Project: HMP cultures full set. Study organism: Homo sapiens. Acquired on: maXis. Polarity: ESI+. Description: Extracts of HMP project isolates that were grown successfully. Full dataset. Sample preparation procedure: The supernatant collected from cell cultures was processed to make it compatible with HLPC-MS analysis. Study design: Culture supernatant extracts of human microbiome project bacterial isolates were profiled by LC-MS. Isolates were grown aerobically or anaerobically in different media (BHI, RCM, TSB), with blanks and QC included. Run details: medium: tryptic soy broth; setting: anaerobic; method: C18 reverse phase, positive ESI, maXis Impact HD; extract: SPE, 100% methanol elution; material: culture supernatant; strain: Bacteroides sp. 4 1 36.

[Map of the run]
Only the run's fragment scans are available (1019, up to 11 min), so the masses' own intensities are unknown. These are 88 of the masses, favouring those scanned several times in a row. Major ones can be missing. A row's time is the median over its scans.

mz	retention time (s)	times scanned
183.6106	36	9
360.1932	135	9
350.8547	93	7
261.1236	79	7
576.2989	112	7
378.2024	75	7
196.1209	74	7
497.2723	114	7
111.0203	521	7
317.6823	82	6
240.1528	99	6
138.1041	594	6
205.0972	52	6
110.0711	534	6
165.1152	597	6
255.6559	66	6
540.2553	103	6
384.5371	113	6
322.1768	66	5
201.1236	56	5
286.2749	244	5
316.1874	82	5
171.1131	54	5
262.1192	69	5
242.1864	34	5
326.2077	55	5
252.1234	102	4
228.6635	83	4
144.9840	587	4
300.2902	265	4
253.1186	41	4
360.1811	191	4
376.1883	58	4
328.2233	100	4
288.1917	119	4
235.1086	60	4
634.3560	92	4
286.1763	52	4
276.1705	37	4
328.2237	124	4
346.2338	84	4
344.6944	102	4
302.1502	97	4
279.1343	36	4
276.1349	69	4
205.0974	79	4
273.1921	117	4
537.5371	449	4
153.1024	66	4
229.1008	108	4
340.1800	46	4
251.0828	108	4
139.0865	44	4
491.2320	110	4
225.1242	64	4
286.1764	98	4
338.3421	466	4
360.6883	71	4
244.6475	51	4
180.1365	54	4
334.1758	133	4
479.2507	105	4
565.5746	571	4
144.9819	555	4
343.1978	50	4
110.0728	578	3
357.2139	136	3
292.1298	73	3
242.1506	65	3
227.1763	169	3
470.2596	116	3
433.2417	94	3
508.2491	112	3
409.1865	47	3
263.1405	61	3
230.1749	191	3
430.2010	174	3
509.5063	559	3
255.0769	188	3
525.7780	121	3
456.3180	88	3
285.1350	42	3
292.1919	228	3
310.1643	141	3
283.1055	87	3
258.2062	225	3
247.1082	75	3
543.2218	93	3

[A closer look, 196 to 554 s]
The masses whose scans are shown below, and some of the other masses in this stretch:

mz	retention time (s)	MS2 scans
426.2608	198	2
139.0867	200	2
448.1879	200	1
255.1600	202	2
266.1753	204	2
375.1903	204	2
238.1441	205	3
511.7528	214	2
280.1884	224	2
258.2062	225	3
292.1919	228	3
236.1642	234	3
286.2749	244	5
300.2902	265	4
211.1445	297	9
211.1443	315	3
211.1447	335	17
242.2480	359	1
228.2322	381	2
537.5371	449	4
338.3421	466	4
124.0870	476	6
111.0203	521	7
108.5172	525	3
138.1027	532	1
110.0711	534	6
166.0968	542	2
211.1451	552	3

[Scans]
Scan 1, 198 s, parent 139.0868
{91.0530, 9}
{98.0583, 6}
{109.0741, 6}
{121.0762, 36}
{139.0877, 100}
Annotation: C7H11N2O+; most likely C7H10N2O as [M+H]+. No structure assigned.
Peak assignments: m/z 121.0762 C7H9N2+ (loss of H2O) | m/z 139.0877 C7H11N2O+ (precursor)
Chance of each structure for C7H10N2O [M+H]+: 3-(2-methyl-1H-imidazol-5-yl)prop-2-en-1-ol, Cc1ncc(C=CCO)[nH]1 15% | (2-prop-2-enyl-1H-imidazol-5-yl)methanol, C=CCc1ncc(CO)[nH]1 7% | [2-(methylamino)-3-pyridinyl]methanol, CNc1ncccc1CO 6% | something else 72%

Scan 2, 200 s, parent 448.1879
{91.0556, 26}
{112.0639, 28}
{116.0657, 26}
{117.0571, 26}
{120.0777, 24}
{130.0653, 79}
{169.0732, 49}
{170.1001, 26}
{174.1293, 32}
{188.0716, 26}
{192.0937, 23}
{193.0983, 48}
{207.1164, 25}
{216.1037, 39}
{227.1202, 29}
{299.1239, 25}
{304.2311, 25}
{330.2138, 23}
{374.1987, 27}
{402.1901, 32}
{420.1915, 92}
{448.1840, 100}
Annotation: Ion formula probably C25H26N3O5+. This scan alone may not settle the call.
Peak assignments: m/z 117.0571 C8H7N+• | m/z 130.0653 C9H8N+ | m/z 169.0732 C8H11NO3+• | m/z 188.0716 C11H10NO2+ | m/z 192.0937 C15H12+• | m/z 193.0983 C10H13N2O2+ | m/z 207.1164 C16H15+ | m/z 299.1239 C16H17N3O3+• | m/z 374.1987 C24H26N2O2+• | m/z 420.1915 C24H26N3O4+ (loss of CO) | m/z 448.1840 C25H26N3O5+ (precursor)

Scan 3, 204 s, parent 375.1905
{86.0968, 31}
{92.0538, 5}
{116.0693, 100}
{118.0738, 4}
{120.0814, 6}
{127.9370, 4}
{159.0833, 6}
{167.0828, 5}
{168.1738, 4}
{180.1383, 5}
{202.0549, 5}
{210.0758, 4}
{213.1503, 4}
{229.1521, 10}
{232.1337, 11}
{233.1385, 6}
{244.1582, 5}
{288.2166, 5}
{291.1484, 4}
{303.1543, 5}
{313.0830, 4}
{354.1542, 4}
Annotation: C20H27N2O5+; most likely C20H26N2O5 as [M+H]+. No structure assigned. Class: Carboxylic acids and derivatives.
Peak assignments: m/z 86.0968 C5H12N+ | m/z 116.0693 C5H10NO2+ | m/z 168.1738 C11H22N+ | m/z 180.1383 C11H18NO+ (loss of C9H9NO4) | m/z 210.0758 C10H12NO4+ (loss of C10H15NO) | m/z 232.1337 C14H18NO2+ (loss of C6H9NO3) | m/z 233.1385 C11H21O5+ (loss of C9H6N2) | m/z 291.1484 C19H19N2O+
Chance of each structure for C20H26N2O5 [M+H]+: CC(C)CC(NC(=O)C(=O)Cc1ccccc1)C(=O)N1CCCC1C(=O)O (in silico) 13% | something else 87%

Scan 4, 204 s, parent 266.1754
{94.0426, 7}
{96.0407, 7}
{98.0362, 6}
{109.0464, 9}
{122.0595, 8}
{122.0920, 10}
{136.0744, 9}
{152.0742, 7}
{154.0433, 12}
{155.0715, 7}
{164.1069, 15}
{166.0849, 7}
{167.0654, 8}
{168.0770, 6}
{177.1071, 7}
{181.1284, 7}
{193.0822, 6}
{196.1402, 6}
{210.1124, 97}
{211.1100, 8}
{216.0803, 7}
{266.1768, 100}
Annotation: C15H24NO3+; most likely C15H23NO3 as [M+H]+. No structure assigned.
Peak assignments: m/z 122.0595 C7H8NO+ (loss of C8H16O2) | m/z 136.0744 C8H10NO+ (loss of C7H14O2) | m/z 164.1069 C10H14NO+ (loss of C5H10O2) | m/z 166.0849 C9H12NO2+ (loss of C6H12O) | m/z 210.1124 C11H16NO3+ (loss of C4H8) | m/z 266.1768 C15H24NO3+ (precursor)

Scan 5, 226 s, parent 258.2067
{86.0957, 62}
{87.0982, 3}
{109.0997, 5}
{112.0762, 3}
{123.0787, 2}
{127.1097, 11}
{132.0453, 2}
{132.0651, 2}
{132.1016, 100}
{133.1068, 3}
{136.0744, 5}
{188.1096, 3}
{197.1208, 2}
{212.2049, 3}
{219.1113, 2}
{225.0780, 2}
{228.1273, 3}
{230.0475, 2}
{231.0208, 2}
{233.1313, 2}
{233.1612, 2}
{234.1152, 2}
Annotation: C14H28NO3+; most likely C14H27NO3 as [M+H]+. No structure assigned. Class: Carboxylic acids and derivatives.
Peak assignments: m/z 86.0957 C5H12N+ (loss of C9H16O3) | m/z 109.0997 C8H13+ (loss of C6H15NO3) | m/z 132.1016 C6H14NO2+ (loss of C8H14O) | m/z 136.0744 C8H10NO+
Chance of each structure for C14H27NO3 [M+H]+: Leu-C8:0, CCCCCCCC(=O)NC(CC(C)C)C(=O)O 14% | 3-methyl-2-(octanoylamino)pentanoic acid, CCCCCCCC(=O)NC(C(=O)O)C(C)CC (in silico) 6% | something else 80%

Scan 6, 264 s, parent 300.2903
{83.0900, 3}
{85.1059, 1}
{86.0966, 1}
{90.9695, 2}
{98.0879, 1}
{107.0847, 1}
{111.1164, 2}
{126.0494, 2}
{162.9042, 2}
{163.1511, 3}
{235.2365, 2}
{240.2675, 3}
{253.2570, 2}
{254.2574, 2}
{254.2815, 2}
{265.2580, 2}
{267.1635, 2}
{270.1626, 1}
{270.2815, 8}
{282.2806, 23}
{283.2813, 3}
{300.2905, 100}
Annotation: The ion is C18H38NO2+.
Peak assignments: m/z 86.0966 C5H12N+ | m/z 107.0847 C8H11+ | m/z 111.1164 C8H15+ (loss of C10H23NO2) | m/z 240.2675 C16H34N+ (loss of C2H4O2) | m/z 282.2806 C18H36NO+ (loss of H2O) | m/z 300.2905 C18H38NO2+ (precursor)

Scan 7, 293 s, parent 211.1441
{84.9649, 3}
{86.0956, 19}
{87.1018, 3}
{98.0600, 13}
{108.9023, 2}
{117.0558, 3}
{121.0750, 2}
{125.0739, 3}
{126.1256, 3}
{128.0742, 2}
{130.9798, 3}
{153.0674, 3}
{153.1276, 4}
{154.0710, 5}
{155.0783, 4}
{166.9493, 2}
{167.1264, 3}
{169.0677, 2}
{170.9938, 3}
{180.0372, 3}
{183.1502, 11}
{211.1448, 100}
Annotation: The ion is C11H19N2O2+.
Peak assignments: m/z 86.0956 C5H12N+ (loss of C6H7NO2) | m/z 98.0600 C5H8NO+ (loss of C6H11NO) | m/z 117.0558 C8H7N+• | m/z 121.0750 C7H9N2+ (loss of C4H10O2) | m/z 153.1276 C10H17O+ (loss of CH2N2O) | m/z 183.1502 C10H19N2O+ (loss of CO) | m/z 211.1448 C11H19N2O2+ (precursor)
Chance of each structure for C11H18N2O2 [M+H]+: Cyclo(proline-leucine), CC(C)CC1NC(=O)C2CCCN2C1=O 11% | something else 89%

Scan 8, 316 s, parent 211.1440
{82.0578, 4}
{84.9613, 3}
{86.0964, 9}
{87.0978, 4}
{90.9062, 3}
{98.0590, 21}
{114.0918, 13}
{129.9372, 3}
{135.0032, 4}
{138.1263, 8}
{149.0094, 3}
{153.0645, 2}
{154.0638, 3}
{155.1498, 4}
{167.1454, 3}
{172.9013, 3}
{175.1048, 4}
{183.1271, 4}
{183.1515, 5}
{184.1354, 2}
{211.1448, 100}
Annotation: Cyclo(proline-leucine), CC(C)CC1NC(=O)C2CCCN2C1=O or a close isomer (C11H18N2O2, [M+H]+). Class: Carboxylic acids and derivatives.
Peak assignments: m/z 86.0964 C5H12N+ (loss of C6H7NO2) | m/z 98.0590 C5H8NO+ (loss of C6H11NO) | m/z 114.0918 C6H12NO+ (loss of C5H7NO) | m/z 138.1263 C9H16N+ (loss of C2H3NO2) | m/z 153.0645 C7H9N2O2+ (loss of C4H10) | m/z 211.1448 C11H19N2O2+ (precursor)
Chance of each structure for C11H18N2O2 [M+H]+: Cyclo(proline-leucine), CC(C)CC1NC(=O)C2CCCN2C1=O 43% | CCCCC1NC(=O)C2CCCN2C1=O 5% | something else 52%

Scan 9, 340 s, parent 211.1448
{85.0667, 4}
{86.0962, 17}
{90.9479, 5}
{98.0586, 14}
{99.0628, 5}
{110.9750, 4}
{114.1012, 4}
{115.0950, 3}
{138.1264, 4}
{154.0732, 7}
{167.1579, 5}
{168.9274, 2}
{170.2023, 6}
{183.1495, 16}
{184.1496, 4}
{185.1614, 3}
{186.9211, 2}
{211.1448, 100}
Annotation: The ion is C11H19N2O2+.
Peak assignments: m/z 86.0962 C5H12N+ (loss of C6H7NO2) | m/z 98.0586 C5H8NO+ (loss of C6H11NO) | m/z 138.1264 C9H16N+ (loss of C2H3NO2) | m/z 154.0732 C7H10N2O2+• | m/z 183.1495 C10H19N2O+ (loss of CO) | m/z 211.1448 C11H19N2O2+ (precursor)
Chance of each structure for C11H18N2O2 [M+H]+: Cyclo(proline-leucine), CC(C)CC1NC(=O)C2CCCN2C1=O 9% | CCCCC1NC(=O)C2CCCN2C1=O 5% | something else 86%

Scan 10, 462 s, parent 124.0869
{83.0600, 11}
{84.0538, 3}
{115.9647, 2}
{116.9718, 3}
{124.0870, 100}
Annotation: The ion is C6H10N3+.
Peak assignments: m/z 83.0600 C4H7N2+ (loss of C2H3N) | m/z 124.0870 C6H10N3+ (precursor)

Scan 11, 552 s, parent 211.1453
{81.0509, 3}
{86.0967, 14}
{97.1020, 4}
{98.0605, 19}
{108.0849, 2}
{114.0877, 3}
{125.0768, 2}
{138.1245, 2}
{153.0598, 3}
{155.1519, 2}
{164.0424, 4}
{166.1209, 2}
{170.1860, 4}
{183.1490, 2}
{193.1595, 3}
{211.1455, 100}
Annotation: C11H19N2O2+; most likely C11H18N2O2 as [M+H]+. No structure assigned. Class: Carboxylic acids and derivatives.
Peak assignments: m/z 86.0967 C5H12N+ (loss of C6H7NO2) | m/z 97.1020 C7H13+ (loss of C4H6N2O2) | m/z 98.0605 C5H8NO+ (loss of C6H11NO) | m/z 183.1490 C10H19N2O+ (loss of CO) | m/z 211.1455 C11H19N2O2+ (precursor)
Chance of each structure for C11H18N2O2 [M+H]+: Cyclo(proline-leucine), CC(C)CC1NC(=O)C2CCCN2C1=O 43% | CCCCC1NC(=O)C2CCCN2C1=O 13% | something else 44%

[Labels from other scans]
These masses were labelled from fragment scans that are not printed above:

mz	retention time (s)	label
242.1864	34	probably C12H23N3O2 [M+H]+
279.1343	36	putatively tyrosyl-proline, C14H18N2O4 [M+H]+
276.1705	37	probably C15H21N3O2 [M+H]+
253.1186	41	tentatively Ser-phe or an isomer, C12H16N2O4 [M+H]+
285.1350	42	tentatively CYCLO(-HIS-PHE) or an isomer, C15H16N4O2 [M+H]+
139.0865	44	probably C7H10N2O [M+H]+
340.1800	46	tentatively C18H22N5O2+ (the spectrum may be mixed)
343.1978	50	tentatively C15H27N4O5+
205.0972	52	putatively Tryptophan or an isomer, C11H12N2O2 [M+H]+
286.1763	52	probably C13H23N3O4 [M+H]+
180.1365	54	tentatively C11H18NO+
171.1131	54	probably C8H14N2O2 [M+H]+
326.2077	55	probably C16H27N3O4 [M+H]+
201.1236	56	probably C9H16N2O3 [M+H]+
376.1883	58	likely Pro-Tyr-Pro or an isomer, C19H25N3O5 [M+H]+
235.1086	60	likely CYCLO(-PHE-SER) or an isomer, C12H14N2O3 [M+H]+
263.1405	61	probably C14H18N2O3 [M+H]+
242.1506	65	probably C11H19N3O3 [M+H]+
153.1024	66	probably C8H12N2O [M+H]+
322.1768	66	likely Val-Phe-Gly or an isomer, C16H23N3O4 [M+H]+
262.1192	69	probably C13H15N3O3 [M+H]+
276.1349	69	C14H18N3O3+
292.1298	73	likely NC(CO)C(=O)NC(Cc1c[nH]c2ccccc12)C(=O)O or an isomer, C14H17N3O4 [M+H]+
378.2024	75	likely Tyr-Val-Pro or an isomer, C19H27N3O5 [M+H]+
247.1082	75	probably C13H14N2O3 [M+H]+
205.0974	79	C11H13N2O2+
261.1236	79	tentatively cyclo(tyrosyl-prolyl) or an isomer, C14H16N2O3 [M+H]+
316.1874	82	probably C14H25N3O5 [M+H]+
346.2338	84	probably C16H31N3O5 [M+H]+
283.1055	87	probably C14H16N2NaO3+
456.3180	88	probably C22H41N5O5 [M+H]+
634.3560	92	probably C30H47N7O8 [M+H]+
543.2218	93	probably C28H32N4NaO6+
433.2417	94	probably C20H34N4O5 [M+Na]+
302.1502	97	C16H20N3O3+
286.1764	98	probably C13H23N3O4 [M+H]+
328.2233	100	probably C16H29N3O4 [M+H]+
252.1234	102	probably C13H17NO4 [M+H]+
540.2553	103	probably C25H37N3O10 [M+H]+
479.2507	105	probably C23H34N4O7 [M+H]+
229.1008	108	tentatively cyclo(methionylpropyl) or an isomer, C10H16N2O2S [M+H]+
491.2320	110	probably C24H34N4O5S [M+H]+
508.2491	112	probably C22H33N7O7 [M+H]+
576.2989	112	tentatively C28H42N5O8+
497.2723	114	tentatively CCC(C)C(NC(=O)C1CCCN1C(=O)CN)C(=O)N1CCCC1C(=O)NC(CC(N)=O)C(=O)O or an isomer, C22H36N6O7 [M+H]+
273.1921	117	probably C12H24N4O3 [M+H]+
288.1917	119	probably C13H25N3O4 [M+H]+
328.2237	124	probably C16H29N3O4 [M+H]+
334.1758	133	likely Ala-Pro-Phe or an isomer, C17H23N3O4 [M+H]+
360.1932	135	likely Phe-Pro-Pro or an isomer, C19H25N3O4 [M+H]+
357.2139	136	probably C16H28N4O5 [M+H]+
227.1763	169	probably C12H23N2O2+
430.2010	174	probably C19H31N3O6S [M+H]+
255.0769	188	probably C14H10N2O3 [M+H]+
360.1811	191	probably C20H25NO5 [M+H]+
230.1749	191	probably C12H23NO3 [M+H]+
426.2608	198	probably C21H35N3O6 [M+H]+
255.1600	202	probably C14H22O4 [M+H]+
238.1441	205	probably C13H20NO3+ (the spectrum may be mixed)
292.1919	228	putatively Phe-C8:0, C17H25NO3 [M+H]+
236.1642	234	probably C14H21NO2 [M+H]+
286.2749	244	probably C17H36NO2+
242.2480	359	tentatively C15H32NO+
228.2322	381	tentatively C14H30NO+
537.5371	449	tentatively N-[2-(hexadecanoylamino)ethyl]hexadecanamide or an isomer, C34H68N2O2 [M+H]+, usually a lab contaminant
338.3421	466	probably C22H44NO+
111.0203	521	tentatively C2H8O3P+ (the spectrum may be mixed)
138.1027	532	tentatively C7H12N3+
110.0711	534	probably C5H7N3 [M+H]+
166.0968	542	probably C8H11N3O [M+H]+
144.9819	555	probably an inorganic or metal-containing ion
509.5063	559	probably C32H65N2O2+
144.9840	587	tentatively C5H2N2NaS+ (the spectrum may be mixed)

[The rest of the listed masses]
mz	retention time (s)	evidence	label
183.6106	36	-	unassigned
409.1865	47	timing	probably [2M+H]+ of the molecule that gives 205.0972 (putatively Tryptophan or an isomer)
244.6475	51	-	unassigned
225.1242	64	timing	probably [M+H-NH3]+ of the molecule that gives 242.1506 (C11H19N3O3)
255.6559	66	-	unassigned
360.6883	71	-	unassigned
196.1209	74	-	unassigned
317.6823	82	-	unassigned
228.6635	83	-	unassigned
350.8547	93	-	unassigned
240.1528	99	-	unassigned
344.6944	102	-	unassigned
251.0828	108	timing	probably [M+Na]+ of the molecule that gives 229.1008 (tentatively cyclo(methionylpropyl) or an isomer)
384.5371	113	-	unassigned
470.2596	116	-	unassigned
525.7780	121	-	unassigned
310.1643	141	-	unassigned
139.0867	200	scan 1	probably C7H10N2O [M+H]+
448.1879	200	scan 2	tentatively C25H26N3O5+
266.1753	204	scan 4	probably C15H23NO3 [M+H]+
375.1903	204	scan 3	probably C20H26N2O5 [M+H]+
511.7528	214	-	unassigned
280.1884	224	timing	probably [M+Na]+ of the molecule that gives 258.2062 (C14H27NO3)
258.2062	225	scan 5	probably C14H27NO3 [M+H]+
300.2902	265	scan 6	C18H38NO2+
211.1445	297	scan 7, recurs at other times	C11H19N2O2+ (perhaps background, or a peak's tail)
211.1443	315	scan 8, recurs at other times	Cyclo(proline-leucine) or an isomer, C11H18N2O2 [M+H]+ (perhaps background, or a peak's tail)
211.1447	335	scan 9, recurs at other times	C11H19N2O2+ (perhaps background, or a peak's tail)
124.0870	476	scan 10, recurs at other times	C6H10N3+ (perhaps background, or a peak's tail)
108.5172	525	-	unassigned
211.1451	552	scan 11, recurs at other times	probably C11H18N2O2 [M+H]+ (perhaps background, or a peak's tail)
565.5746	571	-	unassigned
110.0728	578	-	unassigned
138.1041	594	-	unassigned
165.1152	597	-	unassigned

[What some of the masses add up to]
- At 52 s, 2 masses probably come from one molecule, putatively Tryptophan or an isomer (C11H12N2O2): 205.0972 [M+H]+ and 409.1865 [2M+H]+.
- At 65 s, 2 masses probably come from one molecule, C11H19N3O3: 242.1506 [M+H]+ and 225.1242 [M+H-NH3]+.
- At 108 s, 2 masses probably come from one molecule, tentatively cyclo(methionylpropyl) or an isomer (C10H16N2O2S): 229.1008 [M+H]+ and 251.0828 [M+Na]+.
- At 225 s, 2 masses probably come from one molecule, C14H27NO3: 258.2062 [M+H]+ and 280.1884 [M+Na]+.